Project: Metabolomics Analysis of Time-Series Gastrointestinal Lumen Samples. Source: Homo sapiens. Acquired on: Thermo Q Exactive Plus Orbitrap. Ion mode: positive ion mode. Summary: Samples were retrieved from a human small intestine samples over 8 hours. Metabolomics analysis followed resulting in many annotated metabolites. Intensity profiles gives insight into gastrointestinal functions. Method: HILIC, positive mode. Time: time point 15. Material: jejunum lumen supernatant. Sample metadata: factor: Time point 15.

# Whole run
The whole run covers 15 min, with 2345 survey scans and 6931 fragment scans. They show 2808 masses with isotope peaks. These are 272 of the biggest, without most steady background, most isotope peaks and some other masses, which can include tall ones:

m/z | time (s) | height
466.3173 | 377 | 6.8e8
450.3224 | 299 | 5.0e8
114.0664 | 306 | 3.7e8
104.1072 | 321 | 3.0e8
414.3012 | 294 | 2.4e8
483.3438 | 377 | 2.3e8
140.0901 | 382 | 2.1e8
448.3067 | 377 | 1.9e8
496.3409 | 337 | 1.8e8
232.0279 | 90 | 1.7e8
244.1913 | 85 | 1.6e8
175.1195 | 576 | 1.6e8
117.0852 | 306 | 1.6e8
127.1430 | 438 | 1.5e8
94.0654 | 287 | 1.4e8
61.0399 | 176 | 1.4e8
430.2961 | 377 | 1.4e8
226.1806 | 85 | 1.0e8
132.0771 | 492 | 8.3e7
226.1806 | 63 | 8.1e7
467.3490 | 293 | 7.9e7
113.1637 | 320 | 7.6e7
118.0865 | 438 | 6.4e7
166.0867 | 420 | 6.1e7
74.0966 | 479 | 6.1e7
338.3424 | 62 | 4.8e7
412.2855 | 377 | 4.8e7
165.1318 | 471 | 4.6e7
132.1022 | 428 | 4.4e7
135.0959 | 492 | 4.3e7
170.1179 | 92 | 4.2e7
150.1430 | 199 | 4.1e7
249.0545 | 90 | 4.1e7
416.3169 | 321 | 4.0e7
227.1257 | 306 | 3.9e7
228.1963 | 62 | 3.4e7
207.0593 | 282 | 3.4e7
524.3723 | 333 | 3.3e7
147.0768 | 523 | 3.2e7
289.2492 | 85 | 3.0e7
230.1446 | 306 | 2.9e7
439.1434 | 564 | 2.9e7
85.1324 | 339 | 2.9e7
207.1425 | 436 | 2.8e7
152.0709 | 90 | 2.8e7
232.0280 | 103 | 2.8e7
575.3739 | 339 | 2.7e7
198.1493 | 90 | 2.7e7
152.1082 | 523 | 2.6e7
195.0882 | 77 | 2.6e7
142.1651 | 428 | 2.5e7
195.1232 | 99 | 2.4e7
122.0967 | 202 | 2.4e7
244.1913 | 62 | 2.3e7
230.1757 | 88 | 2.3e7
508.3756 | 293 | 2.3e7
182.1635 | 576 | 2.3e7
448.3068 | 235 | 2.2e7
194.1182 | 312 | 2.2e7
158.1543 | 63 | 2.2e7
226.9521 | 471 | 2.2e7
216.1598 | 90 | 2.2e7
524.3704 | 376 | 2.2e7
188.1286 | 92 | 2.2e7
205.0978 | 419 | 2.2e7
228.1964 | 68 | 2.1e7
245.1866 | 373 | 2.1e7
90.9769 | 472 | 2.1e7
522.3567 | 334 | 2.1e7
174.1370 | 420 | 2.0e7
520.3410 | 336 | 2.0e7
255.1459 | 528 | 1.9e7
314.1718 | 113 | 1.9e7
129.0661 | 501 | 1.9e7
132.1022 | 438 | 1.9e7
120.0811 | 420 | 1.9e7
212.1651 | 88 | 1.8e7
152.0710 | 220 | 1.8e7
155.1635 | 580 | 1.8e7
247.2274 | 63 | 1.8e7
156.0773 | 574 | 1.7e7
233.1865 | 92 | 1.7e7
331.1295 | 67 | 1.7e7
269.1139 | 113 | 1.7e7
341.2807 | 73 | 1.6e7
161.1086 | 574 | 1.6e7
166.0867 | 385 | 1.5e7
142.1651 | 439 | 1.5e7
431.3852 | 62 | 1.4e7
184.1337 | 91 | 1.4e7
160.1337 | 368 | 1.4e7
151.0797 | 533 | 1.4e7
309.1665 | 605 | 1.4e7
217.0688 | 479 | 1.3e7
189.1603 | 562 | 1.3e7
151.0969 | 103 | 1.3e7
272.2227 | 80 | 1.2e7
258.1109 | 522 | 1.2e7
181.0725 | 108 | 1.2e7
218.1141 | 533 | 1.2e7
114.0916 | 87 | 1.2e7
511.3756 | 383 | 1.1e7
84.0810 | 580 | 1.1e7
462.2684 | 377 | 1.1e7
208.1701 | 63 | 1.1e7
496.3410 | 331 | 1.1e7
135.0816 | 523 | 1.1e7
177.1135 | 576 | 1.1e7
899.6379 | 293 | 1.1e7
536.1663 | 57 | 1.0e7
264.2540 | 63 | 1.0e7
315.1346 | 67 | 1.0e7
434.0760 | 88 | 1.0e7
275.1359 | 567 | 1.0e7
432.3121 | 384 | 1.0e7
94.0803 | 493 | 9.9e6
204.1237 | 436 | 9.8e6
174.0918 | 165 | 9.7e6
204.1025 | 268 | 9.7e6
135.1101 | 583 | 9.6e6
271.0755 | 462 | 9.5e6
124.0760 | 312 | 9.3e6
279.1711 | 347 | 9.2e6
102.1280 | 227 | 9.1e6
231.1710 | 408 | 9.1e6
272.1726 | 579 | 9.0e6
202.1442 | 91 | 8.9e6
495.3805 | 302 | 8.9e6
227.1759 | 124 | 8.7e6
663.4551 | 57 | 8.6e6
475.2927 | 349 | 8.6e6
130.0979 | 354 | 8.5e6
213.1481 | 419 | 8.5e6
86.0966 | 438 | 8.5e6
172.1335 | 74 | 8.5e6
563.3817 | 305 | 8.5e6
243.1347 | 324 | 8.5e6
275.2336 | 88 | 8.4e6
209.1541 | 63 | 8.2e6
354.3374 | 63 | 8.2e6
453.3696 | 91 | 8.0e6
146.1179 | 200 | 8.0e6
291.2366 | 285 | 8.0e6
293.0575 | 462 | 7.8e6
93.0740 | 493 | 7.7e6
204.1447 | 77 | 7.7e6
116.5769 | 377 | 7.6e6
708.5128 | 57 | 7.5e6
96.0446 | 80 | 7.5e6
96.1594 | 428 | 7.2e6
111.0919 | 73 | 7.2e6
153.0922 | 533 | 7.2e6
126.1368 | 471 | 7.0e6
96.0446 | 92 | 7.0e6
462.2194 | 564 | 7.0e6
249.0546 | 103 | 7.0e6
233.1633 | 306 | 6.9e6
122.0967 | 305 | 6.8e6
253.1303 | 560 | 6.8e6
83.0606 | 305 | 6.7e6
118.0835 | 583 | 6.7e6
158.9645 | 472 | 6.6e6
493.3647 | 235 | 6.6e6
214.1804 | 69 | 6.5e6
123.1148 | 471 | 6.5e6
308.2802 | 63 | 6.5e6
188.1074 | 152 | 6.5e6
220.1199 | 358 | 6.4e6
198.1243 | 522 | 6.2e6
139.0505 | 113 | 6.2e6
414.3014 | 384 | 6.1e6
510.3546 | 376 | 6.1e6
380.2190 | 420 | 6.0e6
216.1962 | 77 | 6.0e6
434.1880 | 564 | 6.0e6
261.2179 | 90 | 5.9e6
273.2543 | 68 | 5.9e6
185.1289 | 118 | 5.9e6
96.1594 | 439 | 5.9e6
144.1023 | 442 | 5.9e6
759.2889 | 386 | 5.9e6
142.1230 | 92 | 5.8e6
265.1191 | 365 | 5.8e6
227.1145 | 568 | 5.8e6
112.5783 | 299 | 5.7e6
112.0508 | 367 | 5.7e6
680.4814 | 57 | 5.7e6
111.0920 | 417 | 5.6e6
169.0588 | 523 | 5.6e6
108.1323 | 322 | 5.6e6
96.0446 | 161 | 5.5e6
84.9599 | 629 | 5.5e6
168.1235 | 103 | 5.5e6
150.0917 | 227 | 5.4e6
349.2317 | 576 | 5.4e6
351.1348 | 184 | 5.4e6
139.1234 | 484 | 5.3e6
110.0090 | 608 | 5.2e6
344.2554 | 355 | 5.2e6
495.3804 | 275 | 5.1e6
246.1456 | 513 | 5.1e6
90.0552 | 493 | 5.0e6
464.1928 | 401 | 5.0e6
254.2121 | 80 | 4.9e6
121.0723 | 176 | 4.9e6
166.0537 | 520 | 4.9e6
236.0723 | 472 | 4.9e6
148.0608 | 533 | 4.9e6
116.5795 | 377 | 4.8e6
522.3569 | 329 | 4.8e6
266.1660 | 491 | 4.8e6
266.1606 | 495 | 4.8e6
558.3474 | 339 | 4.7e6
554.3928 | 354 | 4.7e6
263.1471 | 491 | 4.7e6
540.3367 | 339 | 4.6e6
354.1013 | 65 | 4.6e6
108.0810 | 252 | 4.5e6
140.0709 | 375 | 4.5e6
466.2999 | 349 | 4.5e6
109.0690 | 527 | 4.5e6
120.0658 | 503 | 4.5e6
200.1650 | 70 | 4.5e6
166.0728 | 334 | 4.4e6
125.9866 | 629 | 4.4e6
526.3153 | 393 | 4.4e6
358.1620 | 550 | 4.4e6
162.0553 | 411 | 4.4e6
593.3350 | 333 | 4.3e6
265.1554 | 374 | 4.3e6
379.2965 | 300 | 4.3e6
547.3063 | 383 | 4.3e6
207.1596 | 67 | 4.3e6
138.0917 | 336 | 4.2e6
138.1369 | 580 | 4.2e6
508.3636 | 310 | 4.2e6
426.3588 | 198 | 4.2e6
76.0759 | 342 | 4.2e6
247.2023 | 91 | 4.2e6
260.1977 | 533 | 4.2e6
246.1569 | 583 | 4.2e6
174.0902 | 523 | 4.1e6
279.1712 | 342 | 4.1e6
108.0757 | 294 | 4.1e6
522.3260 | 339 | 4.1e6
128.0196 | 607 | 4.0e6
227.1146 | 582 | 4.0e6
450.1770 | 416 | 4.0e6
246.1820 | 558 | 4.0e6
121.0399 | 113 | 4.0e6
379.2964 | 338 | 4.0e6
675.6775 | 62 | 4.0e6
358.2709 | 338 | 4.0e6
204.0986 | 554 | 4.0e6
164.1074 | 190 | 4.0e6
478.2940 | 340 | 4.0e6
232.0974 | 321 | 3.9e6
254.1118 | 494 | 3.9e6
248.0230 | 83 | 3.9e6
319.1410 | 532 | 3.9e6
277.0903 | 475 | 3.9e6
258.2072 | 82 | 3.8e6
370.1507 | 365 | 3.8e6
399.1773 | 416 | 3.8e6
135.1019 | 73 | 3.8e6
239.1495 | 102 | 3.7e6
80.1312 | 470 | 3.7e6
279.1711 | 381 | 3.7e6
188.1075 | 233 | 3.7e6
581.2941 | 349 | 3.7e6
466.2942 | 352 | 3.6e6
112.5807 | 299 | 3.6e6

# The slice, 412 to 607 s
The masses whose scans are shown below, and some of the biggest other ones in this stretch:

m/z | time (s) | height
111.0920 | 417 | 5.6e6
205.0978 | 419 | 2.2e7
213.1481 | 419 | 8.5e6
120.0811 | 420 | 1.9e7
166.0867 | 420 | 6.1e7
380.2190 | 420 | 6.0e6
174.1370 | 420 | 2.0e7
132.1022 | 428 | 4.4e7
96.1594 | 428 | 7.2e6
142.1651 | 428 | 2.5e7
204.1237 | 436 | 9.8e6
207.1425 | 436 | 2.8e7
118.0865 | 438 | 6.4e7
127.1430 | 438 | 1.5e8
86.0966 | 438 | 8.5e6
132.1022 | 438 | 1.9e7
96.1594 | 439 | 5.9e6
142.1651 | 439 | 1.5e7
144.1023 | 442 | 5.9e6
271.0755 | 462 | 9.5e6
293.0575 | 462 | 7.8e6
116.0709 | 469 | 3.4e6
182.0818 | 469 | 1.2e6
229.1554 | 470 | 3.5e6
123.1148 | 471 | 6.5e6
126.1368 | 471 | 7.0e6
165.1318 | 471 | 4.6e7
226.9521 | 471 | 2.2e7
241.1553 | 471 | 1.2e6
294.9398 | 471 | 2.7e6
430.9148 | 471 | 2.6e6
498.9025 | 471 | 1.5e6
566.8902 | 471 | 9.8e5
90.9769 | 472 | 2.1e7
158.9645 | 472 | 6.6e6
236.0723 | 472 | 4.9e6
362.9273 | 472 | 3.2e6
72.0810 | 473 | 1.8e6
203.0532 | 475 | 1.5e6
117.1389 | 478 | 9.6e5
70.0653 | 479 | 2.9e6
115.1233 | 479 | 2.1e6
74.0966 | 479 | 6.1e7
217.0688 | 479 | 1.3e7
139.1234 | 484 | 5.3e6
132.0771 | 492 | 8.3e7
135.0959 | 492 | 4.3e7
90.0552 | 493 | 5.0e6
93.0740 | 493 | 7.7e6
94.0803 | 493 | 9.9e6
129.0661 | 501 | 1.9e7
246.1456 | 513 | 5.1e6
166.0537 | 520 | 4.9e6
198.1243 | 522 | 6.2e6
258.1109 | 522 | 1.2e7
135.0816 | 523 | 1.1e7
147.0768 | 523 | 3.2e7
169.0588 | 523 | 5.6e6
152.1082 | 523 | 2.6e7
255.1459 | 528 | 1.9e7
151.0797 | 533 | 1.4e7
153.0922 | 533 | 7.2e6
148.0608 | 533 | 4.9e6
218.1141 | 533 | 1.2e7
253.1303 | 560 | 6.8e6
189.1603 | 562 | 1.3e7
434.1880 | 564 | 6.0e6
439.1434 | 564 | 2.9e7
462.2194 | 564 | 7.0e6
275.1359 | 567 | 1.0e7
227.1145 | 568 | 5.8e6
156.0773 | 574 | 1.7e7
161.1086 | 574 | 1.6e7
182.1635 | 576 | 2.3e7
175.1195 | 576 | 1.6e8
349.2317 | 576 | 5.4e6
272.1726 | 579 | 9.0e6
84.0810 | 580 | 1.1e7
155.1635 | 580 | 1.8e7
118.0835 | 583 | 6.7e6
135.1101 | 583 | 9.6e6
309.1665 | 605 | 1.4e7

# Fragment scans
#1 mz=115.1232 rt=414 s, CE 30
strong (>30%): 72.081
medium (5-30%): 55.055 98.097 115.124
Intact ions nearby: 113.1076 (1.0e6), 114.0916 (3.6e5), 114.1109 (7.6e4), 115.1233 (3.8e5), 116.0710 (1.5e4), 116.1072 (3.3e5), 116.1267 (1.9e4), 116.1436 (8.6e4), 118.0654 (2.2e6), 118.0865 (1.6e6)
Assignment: C6H15N2+; most likely C6H14N2 as [M+H]+. No structure assigned.
Annotated peaks: m/z 55.055 C4H7+ loss of C2H8N2; m/z 72.081 C4H10N+ loss of C2H5N; m/z 98.097 C6H12N+ loss of NH3; m/z 115.124 precursor
Possible structures for C6H14N2 [M+H]+ (probability): 2,4,5-trimethylimidazolidine, CC1NC(C)C(C)N1 0.04; 2-methyl-1,3-diazepane, CC1NCCCCN1 0.04; N'-ethenylbutane-1,4-diamine, C=CNCCCCN 0.04; 2-(aziridin-1-yl)-2-methylpropan-1-amine, CC(C)(CN)N1CC1 0.03; none of these 0.85

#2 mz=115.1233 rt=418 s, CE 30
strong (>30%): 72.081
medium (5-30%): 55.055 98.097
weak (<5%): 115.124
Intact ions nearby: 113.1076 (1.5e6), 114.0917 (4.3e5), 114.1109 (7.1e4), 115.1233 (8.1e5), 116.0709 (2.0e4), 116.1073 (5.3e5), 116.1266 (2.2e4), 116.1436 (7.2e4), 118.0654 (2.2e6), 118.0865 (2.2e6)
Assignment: C6H15N2+; most likely C6H14N2 as [M+H]+. No structure assigned.
Annotated peaks: m/z 55.055 C4H7+ loss of C2H8N2; m/z 72.081 C4H10N+ loss of C2H5N; m/z 98.097 C6H12N+ loss of NH3; m/z 115.124 precursor
Possible structures for C6H14N2 [M+H]+ (probability): 2,4,5-trimethylimidazolidine, CC1NC(C)C(C)N1 0.04; 2-methyl-1,3-diazepane, CC1NCCCCN1 0.04; N'-ethenylbutane-1,4-diamine, C=CNCCCCN 0.04; 2-(aziridin-1-yl)-2-methylpropan-1-amine, CC(C)(CN)N1CC1 0.03; none of these 0.85

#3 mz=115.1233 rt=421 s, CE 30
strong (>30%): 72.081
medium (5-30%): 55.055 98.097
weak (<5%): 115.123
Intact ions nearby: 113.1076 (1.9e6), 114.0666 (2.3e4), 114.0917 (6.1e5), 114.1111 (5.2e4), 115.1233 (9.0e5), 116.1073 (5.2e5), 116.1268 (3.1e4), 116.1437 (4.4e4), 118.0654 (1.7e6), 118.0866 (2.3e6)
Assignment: C6H15N2+; most likely C6H14N2 as [M+H]+. No structure assigned.
Annotated peaks: m/z 55.055 C4H7+ loss of C2H8N2; m/z 72.081 C4H10N+ loss of C2H5N; m/z 98.097 C6H12N+ loss of NH3; m/z 115.123 precursor
Possible structures for C6H14N2 [M+H]+ (probability): 2,4,5-trimethylimidazolidine, CC1NC(C)C(C)N1 0.04; 2-methyl-1,3-diazepane, CC1NCCCCN1 0.04; N'-ethenylbutane-1,4-diamine, C=CNCCCCN 0.04; 2-(aziridin-1-yl)-2-methylpropan-1-amine, CC(C)(CN)N1CC1 0.03; none of these 0.85

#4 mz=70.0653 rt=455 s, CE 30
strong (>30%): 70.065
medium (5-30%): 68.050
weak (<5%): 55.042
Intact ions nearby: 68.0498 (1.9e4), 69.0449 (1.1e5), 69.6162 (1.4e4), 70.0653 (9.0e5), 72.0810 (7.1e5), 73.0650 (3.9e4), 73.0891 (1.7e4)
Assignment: Ion formula C4H8N+; adduct and structure open.

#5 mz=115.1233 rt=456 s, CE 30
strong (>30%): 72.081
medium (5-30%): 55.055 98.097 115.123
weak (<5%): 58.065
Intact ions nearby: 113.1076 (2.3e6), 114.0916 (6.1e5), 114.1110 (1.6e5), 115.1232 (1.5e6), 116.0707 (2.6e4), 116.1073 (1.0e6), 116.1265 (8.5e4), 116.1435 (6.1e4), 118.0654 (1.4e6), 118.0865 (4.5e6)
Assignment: C6H15N2+; most likely C6H14N2 as [M+H]+. No structure assigned.
Annotated peaks: m/z 55.055 C4H7+ loss of C2H8N2; m/z 72.081 C4H10N+ loss of C2H5N; m/z 98.097 C6H12N+ loss of NH3; m/z 115.123 precursor
Possible structures for C6H14N2 [M+H]+ (probability): 2,4,5-trimethylimidazolidine, CC1NC(C)C(C)N1 0.04; 2-methyl-1,3-diazepane, CC1NCCCCN1 0.04; N'-ethenylbutane-1,4-diamine, C=CNCCCCN 0.04; 2-(aziridin-1-yl)-2-methylpropan-1-amine, CC(C)(CN)N1CC1 0.03; none of these 0.85

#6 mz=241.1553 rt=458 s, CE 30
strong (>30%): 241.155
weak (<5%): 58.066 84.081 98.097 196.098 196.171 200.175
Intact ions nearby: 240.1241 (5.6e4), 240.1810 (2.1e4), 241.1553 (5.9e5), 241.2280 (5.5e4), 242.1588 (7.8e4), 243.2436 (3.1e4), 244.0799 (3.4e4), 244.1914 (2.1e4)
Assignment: Ion formula probably C12H21N2O3+.
Annotated peaks: m/z 58.066 C3H8N+; m/z 84.081 C5H10N+; m/z 98.097 C6H12N+; m/z 196.098 C10H14NO3+ loss of C2H7N; m/z 241.155 precursor
Possible structures (probability): N,N-dimethyl-prolyl-proline, C[N+]1(C)CCCC1C(=O)N1CCCC1C(=O)O as [M]+ 0.19; CCN1CCCC1CN1CC(C(=O)O)CC1=O as [M+H]+ 0.05; none of these 0.76

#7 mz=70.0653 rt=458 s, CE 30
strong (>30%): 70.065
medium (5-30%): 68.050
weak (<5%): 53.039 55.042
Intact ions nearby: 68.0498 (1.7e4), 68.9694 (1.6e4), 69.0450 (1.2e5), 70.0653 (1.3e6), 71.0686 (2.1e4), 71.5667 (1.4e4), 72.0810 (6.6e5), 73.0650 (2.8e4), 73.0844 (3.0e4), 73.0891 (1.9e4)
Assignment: Ion formula C4H8N+; adduct and structure open. May be an in-source fragment.

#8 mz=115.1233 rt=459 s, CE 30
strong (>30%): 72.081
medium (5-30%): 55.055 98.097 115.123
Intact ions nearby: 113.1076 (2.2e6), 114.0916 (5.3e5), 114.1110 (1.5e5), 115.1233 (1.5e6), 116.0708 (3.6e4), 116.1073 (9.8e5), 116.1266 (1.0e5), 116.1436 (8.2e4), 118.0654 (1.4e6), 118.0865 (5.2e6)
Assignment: C6H15N2+; most likely C6H14N2 as [M+H]+. No structure assigned.
Annotated peaks: m/z 55.055 C4H7+ loss of C2H8N2; m/z 72.081 C4H10N+ loss of C2H5N; m/z 98.097 C6H12N+ loss of NH3; m/z 115.123 precursor
Possible structures for C6H14N2 [M+H]+ (probability): 2,4,5-trimethylimidazolidine, CC1NC(C)C(C)N1 0.04; 2-methyl-1,3-diazepane, CC1NCCCCN1 0.04; N'-ethenylbutane-1,4-diamine, C=CNCCCCN 0.04; 2-(aziridin-1-yl)-2-methylpropan-1-amine, CC(C)(CN)N1CC1 0.03; none of these 0.85

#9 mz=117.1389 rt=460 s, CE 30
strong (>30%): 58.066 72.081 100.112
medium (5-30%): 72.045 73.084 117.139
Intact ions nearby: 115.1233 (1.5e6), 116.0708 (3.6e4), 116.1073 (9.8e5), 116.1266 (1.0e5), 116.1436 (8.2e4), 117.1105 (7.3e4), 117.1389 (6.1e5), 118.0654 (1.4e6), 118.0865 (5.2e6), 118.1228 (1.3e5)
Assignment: C6H17N2+; most likely C6H16N2 as [M+H]+. No structure assigned.
Annotated peaks: m/z 58.066 C3H8N+ loss of C3H9N; m/z 72.081 C4H10N+ loss of C2H7N; m/z 100.112 C6H14N+ loss of NH3; m/z 117.139 precursor

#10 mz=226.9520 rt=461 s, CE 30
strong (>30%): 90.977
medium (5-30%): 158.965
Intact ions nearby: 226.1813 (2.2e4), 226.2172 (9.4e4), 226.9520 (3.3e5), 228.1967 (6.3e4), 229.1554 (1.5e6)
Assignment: Reads as salt cluster ion. This scan alone may not settle the call.

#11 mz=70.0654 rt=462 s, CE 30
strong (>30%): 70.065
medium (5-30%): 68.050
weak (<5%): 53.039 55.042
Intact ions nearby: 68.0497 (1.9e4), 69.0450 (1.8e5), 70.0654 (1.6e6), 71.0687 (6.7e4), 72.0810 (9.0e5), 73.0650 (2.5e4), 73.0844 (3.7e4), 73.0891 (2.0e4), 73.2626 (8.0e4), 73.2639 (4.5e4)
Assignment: Ion formula C4H8N+; adduct and structure open. May be an in-source fragment.

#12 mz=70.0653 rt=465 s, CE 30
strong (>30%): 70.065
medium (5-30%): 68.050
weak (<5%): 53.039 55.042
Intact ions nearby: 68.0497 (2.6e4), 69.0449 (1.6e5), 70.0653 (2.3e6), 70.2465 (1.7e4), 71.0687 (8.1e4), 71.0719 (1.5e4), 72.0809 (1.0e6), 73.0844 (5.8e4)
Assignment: Ion formula C4H8N+; adduct and structure open.

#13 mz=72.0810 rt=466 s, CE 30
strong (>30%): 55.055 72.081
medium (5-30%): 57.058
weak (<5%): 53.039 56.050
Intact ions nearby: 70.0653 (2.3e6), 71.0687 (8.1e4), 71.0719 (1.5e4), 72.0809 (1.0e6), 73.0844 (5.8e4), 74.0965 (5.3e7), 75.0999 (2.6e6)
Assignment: Ion formula C4H10N+; adduct and structure open.
Annotated peaks: m/z 55.055 C4H7+ loss of NH3; m/z 72.081 precursor

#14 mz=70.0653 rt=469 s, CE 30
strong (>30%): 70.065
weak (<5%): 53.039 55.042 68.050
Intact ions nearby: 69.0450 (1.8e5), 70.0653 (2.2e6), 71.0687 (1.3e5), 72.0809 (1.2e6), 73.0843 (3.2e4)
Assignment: Ion formula C4H8N+; adduct and structure open. May be an in-source fragment.

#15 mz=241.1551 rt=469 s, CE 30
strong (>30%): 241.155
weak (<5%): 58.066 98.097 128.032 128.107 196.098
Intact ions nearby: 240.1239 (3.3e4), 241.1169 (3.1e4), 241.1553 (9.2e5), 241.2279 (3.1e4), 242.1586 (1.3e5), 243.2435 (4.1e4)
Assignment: Ion formula C12H21N2O3+; adduct and structure open. This scan alone may not settle the call.
Annotated peaks: m/z 58.066 C3H8N+; m/z 98.097 C6H12N+; m/z 128.107 C7H14NO+; m/z 196.098 C10H14NO3+ loss of C2H7N; m/z 241.155 precursor

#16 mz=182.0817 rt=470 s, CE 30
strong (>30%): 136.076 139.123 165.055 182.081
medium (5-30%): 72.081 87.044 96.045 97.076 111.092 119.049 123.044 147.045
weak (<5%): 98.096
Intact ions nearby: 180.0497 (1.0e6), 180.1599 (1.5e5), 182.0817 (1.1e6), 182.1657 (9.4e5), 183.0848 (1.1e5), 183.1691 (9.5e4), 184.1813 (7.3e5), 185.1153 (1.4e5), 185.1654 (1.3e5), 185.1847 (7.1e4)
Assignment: Precursor loses NH3 to 165.055, H2O + NH3 to 147.045, CH2O2 to 136.076. By mass alone: 136.076 C8H10NO+, 123.044 C7H7O2+, 96.045 C5H6NO+, 87.044 C4H7O2+, 72.081 C4H10N+. Commonly read as 136.076 (tyrosine immonium), though other structures fit. No confident formula. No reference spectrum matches.

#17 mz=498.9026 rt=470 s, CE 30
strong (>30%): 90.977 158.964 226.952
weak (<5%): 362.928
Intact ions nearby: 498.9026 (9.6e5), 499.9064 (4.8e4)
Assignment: Reads as salt cluster ion.

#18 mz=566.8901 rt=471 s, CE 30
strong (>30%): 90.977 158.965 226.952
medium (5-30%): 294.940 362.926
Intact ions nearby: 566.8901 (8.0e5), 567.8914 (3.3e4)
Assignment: Reads as salt cluster ion.

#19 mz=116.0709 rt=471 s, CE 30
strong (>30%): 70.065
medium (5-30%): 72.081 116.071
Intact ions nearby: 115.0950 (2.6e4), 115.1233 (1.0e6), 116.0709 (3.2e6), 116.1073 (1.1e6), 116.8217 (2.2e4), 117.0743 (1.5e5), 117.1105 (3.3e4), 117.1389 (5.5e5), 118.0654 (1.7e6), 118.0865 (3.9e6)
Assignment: Likely Proline, O=C(O)C1CCCN1 (C5H9NO2, [M+H]+). Likely class: Carboxylic acids and derivatives.
Annotated peaks: m/z 70.065 C4H8N+ pyrrolinium (proline/pyrrolidine immonium); m/z 72.081 C4H10N+ loss of CO2; m/z 116.071 precursor
Possible structures for C5H9NO2 [M+H]+ (probability): Proline, O=C(O)C1CCCN1 0.86; none of these 0.14

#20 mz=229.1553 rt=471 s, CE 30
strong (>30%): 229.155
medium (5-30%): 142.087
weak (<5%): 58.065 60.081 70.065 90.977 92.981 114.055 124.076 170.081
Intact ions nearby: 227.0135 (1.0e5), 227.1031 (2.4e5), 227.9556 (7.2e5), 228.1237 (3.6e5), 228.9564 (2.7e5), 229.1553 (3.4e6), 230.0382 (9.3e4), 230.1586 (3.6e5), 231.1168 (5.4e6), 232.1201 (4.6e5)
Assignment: Tentatively Tmap, CC(C(=O)N1CCCC1C(=O)[O-])[N+](C)(C)C (C11H21N2O3, [M]+).
Annotated peaks: m/z 58.065 C3H8N+; m/z 60.081 C3H10N+; m/z 70.065 C4H8N+; m/z 114.055 C5H8NO2+; m/z 124.076 C7H10NO+; m/z 142.087 C7H12NO2+ loss of C4H9NO; m/z 170.081 C8H12NO3+ loss of C3H9N; m/z 229.155 precursor
Possible structures for C11H20N2O3 [M]+ (probability): Tmap, CC(C(=O)N1CCCC1C(=O)[O-])[N+](C)(C)C 0.69; none of these 0.31

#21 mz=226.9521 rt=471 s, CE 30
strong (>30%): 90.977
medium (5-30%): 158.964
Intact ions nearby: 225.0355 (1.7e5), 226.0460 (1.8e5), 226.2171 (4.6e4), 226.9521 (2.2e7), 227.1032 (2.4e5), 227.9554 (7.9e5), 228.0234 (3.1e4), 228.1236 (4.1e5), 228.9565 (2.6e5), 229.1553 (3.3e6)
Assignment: Reads as salt cluster ion.

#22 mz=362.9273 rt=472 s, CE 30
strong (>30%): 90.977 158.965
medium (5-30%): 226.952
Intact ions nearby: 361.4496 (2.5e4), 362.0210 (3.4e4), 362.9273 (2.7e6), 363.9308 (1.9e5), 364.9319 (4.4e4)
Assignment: Reads as salt cluster ion.

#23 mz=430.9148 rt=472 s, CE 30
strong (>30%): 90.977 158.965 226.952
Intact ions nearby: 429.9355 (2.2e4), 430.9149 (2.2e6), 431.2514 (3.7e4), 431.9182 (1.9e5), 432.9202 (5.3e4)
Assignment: Reads as salt cluster ion.

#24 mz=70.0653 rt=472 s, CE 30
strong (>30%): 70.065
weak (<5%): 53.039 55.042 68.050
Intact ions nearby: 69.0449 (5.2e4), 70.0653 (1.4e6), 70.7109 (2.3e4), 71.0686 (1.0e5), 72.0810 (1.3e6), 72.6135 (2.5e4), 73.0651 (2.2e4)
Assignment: Ion formula C4H8N+; adduct and structure open.

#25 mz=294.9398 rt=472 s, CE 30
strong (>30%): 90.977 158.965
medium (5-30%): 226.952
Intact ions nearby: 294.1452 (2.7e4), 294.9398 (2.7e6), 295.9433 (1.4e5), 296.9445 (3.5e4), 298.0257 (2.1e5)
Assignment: Reads as salt cluster ion.

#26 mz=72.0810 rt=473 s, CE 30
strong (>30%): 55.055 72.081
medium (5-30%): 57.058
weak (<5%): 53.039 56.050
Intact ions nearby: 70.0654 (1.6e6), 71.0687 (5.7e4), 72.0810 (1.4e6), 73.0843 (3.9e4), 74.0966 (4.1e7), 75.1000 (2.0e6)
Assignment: Ion formula C4H10N+; adduct and structure open.
Annotated peaks: m/z 55.055 C4H7+ loss of NH3; m/z 72.081 precursor

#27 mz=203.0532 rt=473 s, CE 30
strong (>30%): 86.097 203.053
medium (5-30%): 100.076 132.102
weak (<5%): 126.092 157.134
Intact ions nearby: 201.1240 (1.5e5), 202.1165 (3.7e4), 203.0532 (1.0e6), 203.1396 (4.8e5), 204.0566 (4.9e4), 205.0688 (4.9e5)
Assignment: No confident formula. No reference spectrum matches.

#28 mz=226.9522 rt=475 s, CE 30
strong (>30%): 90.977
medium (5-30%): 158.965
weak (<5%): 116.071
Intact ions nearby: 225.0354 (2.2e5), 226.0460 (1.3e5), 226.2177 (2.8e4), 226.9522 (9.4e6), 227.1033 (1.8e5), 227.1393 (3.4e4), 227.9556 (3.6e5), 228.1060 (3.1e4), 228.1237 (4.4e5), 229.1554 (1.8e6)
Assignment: Reads as salt cluster ion.

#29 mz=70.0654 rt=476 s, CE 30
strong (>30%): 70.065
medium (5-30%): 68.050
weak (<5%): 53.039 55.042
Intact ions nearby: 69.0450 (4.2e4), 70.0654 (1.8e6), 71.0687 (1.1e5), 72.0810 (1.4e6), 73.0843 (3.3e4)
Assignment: Ion formula C4H8N+; adduct and structure open.

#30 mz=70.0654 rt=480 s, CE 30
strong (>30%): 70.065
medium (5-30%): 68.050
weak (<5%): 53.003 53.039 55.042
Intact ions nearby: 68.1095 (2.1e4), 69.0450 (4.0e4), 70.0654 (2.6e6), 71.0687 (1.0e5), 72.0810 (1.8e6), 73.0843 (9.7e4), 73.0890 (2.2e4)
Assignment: Ion formula C4H8N+; adduct and structure open.

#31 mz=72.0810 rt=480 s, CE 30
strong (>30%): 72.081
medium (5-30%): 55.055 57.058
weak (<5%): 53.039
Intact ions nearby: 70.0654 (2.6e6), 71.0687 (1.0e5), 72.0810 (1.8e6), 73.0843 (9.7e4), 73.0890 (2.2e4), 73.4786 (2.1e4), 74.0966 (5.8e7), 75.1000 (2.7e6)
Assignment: Ion formula C4H10N+; adduct and structure open.
Annotated peaks: m/z 55.055 C4H7+ loss of NH3; m/z 72.081 precursor

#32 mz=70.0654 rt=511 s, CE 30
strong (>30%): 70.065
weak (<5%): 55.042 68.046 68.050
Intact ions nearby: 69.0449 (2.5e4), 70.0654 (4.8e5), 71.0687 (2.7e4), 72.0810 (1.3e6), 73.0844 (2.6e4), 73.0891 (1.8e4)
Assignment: C4H8N+; most likely C4H7N as [M+H]+. No structure assigned.

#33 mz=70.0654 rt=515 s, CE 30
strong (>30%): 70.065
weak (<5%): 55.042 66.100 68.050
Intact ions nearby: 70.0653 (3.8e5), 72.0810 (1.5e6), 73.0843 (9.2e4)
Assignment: C4H8N+; most likely C4H7N as [M+H]+. No structure assigned.

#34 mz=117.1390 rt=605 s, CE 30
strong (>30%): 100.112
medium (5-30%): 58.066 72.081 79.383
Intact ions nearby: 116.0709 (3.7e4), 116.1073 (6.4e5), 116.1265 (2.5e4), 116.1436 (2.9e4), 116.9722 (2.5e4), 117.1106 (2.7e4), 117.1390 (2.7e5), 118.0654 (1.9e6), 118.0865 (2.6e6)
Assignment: C6H17N2+; most likely C6H16N2 as [M+H]+. No structure assigned. Likely class: Organonitrogen compounds.
Annotated peaks: m/z 58.066 C3H8N+ loss of C3H9N; m/z 72.081 C4H10N+ loss of C2H7N; m/z 100.112 C6H14N+ loss of NH3

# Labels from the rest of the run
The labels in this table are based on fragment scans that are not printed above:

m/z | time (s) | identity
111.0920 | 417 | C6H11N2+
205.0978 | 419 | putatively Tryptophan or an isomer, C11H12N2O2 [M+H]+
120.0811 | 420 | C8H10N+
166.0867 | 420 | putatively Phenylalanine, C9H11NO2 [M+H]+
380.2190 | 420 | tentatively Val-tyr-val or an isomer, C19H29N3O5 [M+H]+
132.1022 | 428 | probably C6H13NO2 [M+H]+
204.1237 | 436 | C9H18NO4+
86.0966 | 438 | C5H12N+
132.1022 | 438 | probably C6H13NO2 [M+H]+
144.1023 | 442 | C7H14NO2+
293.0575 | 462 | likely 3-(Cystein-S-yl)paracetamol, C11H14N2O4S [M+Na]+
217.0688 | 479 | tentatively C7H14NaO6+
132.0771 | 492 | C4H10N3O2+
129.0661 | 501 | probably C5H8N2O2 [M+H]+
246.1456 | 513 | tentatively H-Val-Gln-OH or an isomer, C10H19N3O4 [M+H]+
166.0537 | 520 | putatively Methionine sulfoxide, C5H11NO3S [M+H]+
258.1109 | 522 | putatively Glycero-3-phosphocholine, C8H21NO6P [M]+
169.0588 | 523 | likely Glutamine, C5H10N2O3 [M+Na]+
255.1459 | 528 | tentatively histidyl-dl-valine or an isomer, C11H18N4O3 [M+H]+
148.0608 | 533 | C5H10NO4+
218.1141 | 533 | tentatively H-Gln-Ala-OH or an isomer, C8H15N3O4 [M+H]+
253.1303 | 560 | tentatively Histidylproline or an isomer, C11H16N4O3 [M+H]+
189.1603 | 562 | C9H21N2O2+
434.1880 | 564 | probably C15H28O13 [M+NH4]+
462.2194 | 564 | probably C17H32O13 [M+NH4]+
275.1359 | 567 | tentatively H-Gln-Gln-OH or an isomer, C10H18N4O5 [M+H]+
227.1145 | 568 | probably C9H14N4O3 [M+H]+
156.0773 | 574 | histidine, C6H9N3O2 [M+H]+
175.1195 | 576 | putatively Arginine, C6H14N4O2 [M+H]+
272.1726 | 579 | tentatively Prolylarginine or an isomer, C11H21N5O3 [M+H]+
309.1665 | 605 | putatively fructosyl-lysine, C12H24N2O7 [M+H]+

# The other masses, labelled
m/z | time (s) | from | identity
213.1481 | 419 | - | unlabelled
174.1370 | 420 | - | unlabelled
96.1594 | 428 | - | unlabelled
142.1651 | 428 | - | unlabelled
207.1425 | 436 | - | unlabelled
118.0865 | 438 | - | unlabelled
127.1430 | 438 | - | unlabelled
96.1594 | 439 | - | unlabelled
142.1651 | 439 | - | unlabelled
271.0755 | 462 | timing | probably [M+H]+ of the molecule that gives 293.0575 (likely 3-(Cystein-S-yl)paracetamol)
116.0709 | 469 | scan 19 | likely Proline, C5H9NO2 [M+H]+
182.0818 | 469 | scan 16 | unlabelled
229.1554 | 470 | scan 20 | tentatively Tmap, C11H21N2O3 [M]+
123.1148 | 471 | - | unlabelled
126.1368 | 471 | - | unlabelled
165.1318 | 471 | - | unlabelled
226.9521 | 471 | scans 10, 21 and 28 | probably a salt cluster ion
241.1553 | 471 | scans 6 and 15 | tentatively C12H21N2O3+
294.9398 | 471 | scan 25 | probably a salt cluster ion
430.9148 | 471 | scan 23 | probably a salt cluster ion
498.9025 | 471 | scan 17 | probably a salt cluster ion
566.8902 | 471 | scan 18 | probably a salt cluster ion
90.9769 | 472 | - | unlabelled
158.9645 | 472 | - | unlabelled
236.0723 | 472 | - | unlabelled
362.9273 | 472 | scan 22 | probably a salt cluster ion
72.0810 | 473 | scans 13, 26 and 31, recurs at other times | C4H10N+ (perhaps background, or a peak's tail)
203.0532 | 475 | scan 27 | unlabelled
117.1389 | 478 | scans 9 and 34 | probably C6H16N2 [M+H]+
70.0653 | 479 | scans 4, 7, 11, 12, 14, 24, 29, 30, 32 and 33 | probably C4H7N [M+H]+
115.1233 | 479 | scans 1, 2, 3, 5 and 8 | probably C6H14N2 [M+H]+
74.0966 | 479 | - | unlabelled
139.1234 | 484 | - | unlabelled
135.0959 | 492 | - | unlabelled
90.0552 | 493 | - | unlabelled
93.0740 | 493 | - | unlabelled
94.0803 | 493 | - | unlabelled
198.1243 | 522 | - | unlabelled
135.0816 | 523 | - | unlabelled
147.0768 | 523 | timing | probably [M+H]+ of the molecule that gives 169.0588 (likely Glutamine)
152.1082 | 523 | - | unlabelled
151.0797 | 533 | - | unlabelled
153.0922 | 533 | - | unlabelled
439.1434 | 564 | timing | probably [M+Na]+ of the molecule that gives 434.1880 (C15H28O13)
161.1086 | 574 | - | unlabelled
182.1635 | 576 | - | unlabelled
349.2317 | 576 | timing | probably [2M+H]+ of the molecule that gives 175.1195 (putatively Arginine)
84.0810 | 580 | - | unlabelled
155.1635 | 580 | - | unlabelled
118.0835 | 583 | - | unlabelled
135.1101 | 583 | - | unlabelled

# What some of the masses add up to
- At 462 s, 2 masses probably come from one molecule, likely 3-(Cystein-S-yl)paracetamol (C11H14N2O4S): 293.0575 [M+Na]+ and 271.0755 [M+H]+.
- At 523 s, 2 masses probably come from one molecule, likely Glutamine (C5H10N2O3): 169.0588 [M+Na]+ and 147.0768 [M+H]+.
- At 564 s, 2 masses probably come from one molecule, C15H28O13: 434.1880 [M+NH4]+ and 439.1434 [M+Na]+.
- At 576 s, 2 masses probably come from one molecule, putatively Arginine (C6H14N4O2): 175.1195 [M+H]+ and 349.2317 [2M+H]+.